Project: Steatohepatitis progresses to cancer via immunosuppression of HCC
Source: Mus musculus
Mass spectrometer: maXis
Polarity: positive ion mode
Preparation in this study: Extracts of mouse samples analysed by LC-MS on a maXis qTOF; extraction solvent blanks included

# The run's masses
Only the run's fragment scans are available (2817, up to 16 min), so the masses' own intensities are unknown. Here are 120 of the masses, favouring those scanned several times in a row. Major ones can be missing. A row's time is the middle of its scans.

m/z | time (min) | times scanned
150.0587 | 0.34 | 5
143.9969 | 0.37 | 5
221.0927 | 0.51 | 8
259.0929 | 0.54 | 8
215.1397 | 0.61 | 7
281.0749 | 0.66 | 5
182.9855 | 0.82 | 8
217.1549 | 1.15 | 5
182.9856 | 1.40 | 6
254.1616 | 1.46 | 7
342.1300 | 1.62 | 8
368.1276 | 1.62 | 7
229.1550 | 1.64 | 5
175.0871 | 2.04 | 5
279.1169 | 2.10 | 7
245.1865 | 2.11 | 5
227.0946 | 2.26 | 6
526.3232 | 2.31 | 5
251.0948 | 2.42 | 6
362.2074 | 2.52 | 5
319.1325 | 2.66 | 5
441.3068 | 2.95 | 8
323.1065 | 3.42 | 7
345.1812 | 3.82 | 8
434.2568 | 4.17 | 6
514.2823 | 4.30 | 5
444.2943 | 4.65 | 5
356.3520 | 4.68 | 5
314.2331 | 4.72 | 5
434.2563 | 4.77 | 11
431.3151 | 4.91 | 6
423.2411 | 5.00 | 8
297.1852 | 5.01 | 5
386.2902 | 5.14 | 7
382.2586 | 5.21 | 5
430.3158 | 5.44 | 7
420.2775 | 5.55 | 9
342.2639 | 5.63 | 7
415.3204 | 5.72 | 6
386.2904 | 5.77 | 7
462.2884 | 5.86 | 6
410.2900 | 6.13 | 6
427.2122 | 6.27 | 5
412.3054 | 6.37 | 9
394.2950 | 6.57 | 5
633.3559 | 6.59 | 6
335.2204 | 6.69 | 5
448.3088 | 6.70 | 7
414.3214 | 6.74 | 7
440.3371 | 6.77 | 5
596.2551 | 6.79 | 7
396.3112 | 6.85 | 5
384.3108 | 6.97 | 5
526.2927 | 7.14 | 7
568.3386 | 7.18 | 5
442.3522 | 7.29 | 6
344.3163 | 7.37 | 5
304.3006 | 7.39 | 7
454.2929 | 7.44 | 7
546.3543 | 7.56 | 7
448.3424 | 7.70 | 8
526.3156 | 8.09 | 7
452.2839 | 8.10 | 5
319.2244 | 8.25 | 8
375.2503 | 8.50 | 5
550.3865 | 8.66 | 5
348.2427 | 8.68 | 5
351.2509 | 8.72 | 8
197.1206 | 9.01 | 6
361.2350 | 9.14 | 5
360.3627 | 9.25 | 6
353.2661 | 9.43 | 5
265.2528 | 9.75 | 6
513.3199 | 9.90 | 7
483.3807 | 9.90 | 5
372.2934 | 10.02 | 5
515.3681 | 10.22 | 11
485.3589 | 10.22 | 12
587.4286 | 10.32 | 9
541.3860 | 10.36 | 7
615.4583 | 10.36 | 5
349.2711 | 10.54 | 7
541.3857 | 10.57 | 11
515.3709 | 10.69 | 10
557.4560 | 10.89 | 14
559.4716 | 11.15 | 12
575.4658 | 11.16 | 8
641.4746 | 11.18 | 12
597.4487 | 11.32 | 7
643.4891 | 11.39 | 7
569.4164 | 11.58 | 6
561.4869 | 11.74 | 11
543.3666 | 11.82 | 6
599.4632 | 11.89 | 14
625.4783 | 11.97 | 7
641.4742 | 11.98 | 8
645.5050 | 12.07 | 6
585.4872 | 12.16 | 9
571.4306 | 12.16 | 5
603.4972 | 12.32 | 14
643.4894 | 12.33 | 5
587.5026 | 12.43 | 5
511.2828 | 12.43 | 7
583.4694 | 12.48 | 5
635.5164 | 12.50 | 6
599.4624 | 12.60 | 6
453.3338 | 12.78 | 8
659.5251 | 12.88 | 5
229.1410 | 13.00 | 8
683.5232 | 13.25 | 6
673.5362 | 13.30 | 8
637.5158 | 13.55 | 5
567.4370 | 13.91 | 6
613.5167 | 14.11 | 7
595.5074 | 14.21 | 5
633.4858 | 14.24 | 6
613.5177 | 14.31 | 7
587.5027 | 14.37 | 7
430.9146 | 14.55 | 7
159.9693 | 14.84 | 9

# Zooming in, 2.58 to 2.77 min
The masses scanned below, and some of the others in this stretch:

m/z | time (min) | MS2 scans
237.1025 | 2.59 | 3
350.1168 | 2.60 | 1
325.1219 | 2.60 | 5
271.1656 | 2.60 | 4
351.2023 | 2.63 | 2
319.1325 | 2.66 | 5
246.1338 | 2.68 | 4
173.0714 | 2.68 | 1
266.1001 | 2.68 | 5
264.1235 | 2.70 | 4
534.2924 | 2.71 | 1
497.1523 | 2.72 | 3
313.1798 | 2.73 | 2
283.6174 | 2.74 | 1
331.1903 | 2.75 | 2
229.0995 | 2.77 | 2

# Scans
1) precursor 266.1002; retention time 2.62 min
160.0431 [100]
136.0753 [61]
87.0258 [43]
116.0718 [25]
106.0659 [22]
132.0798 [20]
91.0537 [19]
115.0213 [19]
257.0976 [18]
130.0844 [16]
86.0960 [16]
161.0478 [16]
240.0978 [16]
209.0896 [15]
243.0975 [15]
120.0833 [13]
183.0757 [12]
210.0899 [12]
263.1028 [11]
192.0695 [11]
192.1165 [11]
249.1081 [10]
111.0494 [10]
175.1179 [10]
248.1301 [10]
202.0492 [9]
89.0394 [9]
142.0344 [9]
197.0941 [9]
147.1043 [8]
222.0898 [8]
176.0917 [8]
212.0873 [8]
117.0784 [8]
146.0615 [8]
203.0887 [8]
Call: Best ion formula, uncertain: C11H17NNaO5+. Another ion of the same compound would help confirm this. Some main peaks are unassigned, so the spectrum may be mixed.

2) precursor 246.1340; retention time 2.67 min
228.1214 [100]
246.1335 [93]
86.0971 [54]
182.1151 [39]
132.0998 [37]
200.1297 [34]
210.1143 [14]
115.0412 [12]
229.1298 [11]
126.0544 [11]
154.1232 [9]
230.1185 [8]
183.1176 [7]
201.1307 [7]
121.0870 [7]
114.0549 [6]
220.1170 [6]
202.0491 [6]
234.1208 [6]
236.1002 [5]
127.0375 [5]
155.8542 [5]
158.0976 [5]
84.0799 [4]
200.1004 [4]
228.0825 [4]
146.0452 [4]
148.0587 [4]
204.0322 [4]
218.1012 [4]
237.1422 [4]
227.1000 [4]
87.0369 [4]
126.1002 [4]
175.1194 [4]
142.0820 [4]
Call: The ion is C11H20NO5+. A better scan would help confirm this.

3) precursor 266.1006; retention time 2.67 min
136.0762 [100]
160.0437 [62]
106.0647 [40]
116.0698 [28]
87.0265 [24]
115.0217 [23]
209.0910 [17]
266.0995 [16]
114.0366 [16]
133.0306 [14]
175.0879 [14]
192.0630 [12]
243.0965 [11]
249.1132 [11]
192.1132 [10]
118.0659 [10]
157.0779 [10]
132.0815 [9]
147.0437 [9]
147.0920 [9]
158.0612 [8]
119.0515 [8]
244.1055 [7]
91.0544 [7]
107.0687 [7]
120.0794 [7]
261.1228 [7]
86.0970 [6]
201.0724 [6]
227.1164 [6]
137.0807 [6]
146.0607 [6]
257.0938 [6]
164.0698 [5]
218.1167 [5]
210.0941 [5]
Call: Best ion formula, uncertain: C11H17NNaO5+. Another ion of the same compound would help confirm this.

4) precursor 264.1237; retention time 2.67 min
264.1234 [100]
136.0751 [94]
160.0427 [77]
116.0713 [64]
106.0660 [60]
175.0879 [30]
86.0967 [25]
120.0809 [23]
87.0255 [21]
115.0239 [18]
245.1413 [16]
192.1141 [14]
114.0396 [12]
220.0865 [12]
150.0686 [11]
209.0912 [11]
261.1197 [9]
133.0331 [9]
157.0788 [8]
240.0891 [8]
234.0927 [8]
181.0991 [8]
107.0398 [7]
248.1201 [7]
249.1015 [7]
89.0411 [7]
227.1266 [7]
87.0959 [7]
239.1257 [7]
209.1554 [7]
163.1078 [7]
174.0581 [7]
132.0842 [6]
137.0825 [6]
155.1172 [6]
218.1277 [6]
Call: Best ion formula, uncertain: C14H18NO4+.

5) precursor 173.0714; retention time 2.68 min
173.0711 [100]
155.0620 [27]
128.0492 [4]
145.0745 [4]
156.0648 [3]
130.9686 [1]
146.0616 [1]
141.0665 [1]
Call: Precursor loses CH3NO to 128.0492. Small ions: 128.0492 C9H6N+.

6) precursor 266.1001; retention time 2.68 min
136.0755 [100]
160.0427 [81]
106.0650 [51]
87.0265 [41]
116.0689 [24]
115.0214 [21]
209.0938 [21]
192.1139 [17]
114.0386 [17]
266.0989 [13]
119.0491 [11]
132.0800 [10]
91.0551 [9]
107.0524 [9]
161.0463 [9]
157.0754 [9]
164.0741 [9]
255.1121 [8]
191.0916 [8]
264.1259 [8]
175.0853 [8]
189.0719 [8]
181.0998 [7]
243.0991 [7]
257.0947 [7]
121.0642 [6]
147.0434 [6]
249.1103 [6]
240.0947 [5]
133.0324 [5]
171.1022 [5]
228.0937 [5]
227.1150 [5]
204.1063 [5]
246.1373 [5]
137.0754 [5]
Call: Best ion formula, uncertain: C11H17NNaO5+. Another ion of the same compound would help confirm this.

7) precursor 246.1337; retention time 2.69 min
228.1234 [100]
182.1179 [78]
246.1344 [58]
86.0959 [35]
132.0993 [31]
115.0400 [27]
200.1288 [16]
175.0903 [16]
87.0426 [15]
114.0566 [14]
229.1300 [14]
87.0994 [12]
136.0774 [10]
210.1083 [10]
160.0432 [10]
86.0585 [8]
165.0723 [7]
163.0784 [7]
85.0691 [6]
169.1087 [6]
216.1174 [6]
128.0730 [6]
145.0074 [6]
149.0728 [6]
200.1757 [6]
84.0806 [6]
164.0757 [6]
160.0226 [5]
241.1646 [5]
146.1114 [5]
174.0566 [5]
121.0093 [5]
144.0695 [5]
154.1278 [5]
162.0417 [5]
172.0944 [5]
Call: C11H20NO5+; most likely C11H19NO5 as [M+H]+. No structure assigned. A better scan would help confirm this.

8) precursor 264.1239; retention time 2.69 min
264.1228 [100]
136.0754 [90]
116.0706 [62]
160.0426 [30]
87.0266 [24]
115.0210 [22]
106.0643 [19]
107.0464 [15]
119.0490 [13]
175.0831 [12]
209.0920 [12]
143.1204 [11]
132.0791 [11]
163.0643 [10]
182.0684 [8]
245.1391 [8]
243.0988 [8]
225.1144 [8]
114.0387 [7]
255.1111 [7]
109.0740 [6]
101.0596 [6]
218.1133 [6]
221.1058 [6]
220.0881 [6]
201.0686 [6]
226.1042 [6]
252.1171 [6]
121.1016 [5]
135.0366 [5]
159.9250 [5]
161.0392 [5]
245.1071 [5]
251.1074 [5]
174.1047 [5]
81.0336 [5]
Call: Best ion formula, uncertain: C14H18NO4+.

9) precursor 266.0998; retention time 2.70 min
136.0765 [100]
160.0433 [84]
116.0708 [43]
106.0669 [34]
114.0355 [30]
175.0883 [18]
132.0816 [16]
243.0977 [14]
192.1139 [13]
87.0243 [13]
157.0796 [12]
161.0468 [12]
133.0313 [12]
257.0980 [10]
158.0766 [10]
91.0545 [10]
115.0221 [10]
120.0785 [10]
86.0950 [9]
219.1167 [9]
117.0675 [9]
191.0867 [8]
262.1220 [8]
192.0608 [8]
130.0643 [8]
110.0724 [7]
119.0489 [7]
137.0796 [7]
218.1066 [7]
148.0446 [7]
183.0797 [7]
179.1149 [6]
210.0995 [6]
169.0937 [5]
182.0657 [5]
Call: Best ion formula, uncertain: C11H17NNaO5+. Another ion of the same compound would help confirm this.

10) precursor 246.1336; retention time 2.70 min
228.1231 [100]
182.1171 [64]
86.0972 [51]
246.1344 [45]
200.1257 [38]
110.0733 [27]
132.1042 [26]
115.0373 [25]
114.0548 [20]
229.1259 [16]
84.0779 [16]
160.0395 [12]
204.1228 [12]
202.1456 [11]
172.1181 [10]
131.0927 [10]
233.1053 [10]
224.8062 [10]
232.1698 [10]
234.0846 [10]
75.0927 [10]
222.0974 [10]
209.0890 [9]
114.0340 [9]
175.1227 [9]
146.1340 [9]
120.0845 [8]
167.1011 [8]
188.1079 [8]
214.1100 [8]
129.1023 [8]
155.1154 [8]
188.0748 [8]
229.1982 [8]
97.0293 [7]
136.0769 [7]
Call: C11H20NO5+; most likely C11H19NO5 as [M+H]+. No structure assigned.

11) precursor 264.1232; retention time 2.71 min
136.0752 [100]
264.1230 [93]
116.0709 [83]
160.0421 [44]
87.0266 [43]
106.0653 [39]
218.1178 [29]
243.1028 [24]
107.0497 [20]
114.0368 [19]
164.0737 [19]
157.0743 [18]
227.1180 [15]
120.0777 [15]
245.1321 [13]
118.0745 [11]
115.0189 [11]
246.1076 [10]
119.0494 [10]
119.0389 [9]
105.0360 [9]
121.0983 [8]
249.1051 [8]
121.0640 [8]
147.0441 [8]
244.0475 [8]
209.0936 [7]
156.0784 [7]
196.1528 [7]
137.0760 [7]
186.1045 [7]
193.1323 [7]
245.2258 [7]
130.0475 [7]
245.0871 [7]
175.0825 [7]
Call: Best ion formula, uncertain: C14H18NO4+.

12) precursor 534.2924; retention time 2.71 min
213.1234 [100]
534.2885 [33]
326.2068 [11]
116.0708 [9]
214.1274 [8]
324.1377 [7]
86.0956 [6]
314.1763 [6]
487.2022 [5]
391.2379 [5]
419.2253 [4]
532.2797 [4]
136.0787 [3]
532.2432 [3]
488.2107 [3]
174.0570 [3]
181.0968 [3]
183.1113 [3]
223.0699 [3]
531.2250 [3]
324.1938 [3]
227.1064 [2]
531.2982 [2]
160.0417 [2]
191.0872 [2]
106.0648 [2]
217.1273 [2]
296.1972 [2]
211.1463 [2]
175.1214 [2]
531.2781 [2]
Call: C26H40N5O7+; most likely C26H39N5O7 as [M+H]+. No structure assigned.

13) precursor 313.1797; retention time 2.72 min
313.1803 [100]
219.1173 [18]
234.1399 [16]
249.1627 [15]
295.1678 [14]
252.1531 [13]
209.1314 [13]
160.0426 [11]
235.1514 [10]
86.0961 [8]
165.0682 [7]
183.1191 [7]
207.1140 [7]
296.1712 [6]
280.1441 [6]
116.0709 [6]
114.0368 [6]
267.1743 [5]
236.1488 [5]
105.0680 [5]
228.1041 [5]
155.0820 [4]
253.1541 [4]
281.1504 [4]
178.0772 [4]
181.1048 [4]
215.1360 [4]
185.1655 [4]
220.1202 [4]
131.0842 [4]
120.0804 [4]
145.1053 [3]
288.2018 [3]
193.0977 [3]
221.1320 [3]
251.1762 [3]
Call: Precursor loses H2O to 295.1678, CH2O2 to 267.1743, CH2O2 + H2O to 249.1627. Small ions: 120.0804 C8H10N+, 86.0961 C5H12N+. Often a marker: 120.0804 (phenylalanine immonium), 86.0961 (leucine or isoleucine immonium); isomers are possible.

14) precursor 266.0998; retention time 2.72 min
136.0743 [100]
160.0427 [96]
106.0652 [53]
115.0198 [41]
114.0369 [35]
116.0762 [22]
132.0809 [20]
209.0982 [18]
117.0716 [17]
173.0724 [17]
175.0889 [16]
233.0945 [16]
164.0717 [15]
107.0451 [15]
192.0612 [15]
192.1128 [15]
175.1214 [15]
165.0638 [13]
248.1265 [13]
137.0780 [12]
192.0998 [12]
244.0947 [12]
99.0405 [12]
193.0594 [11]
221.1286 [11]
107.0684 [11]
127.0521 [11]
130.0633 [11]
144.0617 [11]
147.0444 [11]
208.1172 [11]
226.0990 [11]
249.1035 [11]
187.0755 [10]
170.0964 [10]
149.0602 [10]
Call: Best ion formula, uncertain: C11H17NNaO5+. Another ion of the same compound would help confirm this. Some main peaks are unassigned, so the spectrum may be mixed.

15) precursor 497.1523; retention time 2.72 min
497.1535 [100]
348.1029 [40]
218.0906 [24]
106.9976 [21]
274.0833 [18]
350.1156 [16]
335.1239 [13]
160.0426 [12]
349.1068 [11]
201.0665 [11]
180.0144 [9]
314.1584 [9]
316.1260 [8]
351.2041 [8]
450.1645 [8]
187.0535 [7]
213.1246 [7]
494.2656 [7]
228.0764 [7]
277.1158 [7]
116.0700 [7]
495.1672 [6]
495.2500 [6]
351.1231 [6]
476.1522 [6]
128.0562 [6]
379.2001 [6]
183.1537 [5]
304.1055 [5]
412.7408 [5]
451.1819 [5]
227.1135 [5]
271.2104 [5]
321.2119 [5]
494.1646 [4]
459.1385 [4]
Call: Small ions: 116.0700 C5H10NO2+.

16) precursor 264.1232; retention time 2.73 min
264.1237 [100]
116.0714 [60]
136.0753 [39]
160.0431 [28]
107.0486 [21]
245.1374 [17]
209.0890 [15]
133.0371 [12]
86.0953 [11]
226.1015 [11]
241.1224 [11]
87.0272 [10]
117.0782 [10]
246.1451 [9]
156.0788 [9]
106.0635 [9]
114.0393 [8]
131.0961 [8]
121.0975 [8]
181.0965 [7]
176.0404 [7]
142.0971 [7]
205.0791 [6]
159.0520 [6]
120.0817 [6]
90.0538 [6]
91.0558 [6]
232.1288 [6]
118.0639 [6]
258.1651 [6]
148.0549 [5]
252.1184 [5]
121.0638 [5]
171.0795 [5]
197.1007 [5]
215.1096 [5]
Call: C14H18NO4+; most likely C14H17NO4 as [M+H]+. No structure assigned.

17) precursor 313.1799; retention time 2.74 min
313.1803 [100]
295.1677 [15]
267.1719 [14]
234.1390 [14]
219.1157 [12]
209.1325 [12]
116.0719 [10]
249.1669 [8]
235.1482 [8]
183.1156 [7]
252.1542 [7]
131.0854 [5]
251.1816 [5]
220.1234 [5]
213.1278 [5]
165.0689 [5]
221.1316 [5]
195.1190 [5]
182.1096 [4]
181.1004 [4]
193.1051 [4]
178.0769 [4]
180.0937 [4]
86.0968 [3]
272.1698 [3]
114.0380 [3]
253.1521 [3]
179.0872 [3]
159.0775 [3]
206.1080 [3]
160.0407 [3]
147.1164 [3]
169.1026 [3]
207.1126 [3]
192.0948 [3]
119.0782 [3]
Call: Small ions: 147.1164 C11H15+, 131.0854 C10H11+, 86.0968 C5H12N+. Often a marker: 86.0968 (leucine or isoleucine immonium); isomers are possible.

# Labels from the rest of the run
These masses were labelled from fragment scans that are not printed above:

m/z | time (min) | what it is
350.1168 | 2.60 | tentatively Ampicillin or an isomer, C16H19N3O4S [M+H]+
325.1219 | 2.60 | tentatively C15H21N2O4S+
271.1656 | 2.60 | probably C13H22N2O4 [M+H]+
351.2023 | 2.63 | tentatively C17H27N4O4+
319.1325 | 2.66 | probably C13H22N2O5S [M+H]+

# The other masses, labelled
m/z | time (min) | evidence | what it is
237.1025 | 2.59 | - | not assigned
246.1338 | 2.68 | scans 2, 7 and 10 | probably C11H19NO5 [M+H]+
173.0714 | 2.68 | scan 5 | not assigned
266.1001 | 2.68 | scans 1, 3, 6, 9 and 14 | tentatively C11H17NNaO5+ (the spectrum may be mixed)
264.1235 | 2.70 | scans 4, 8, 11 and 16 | probably C14H17NO4 [M+H]+
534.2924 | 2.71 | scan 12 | probably C26H39N5O7 [M+H]+
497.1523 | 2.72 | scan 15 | not assigned
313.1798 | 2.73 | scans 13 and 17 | not assigned
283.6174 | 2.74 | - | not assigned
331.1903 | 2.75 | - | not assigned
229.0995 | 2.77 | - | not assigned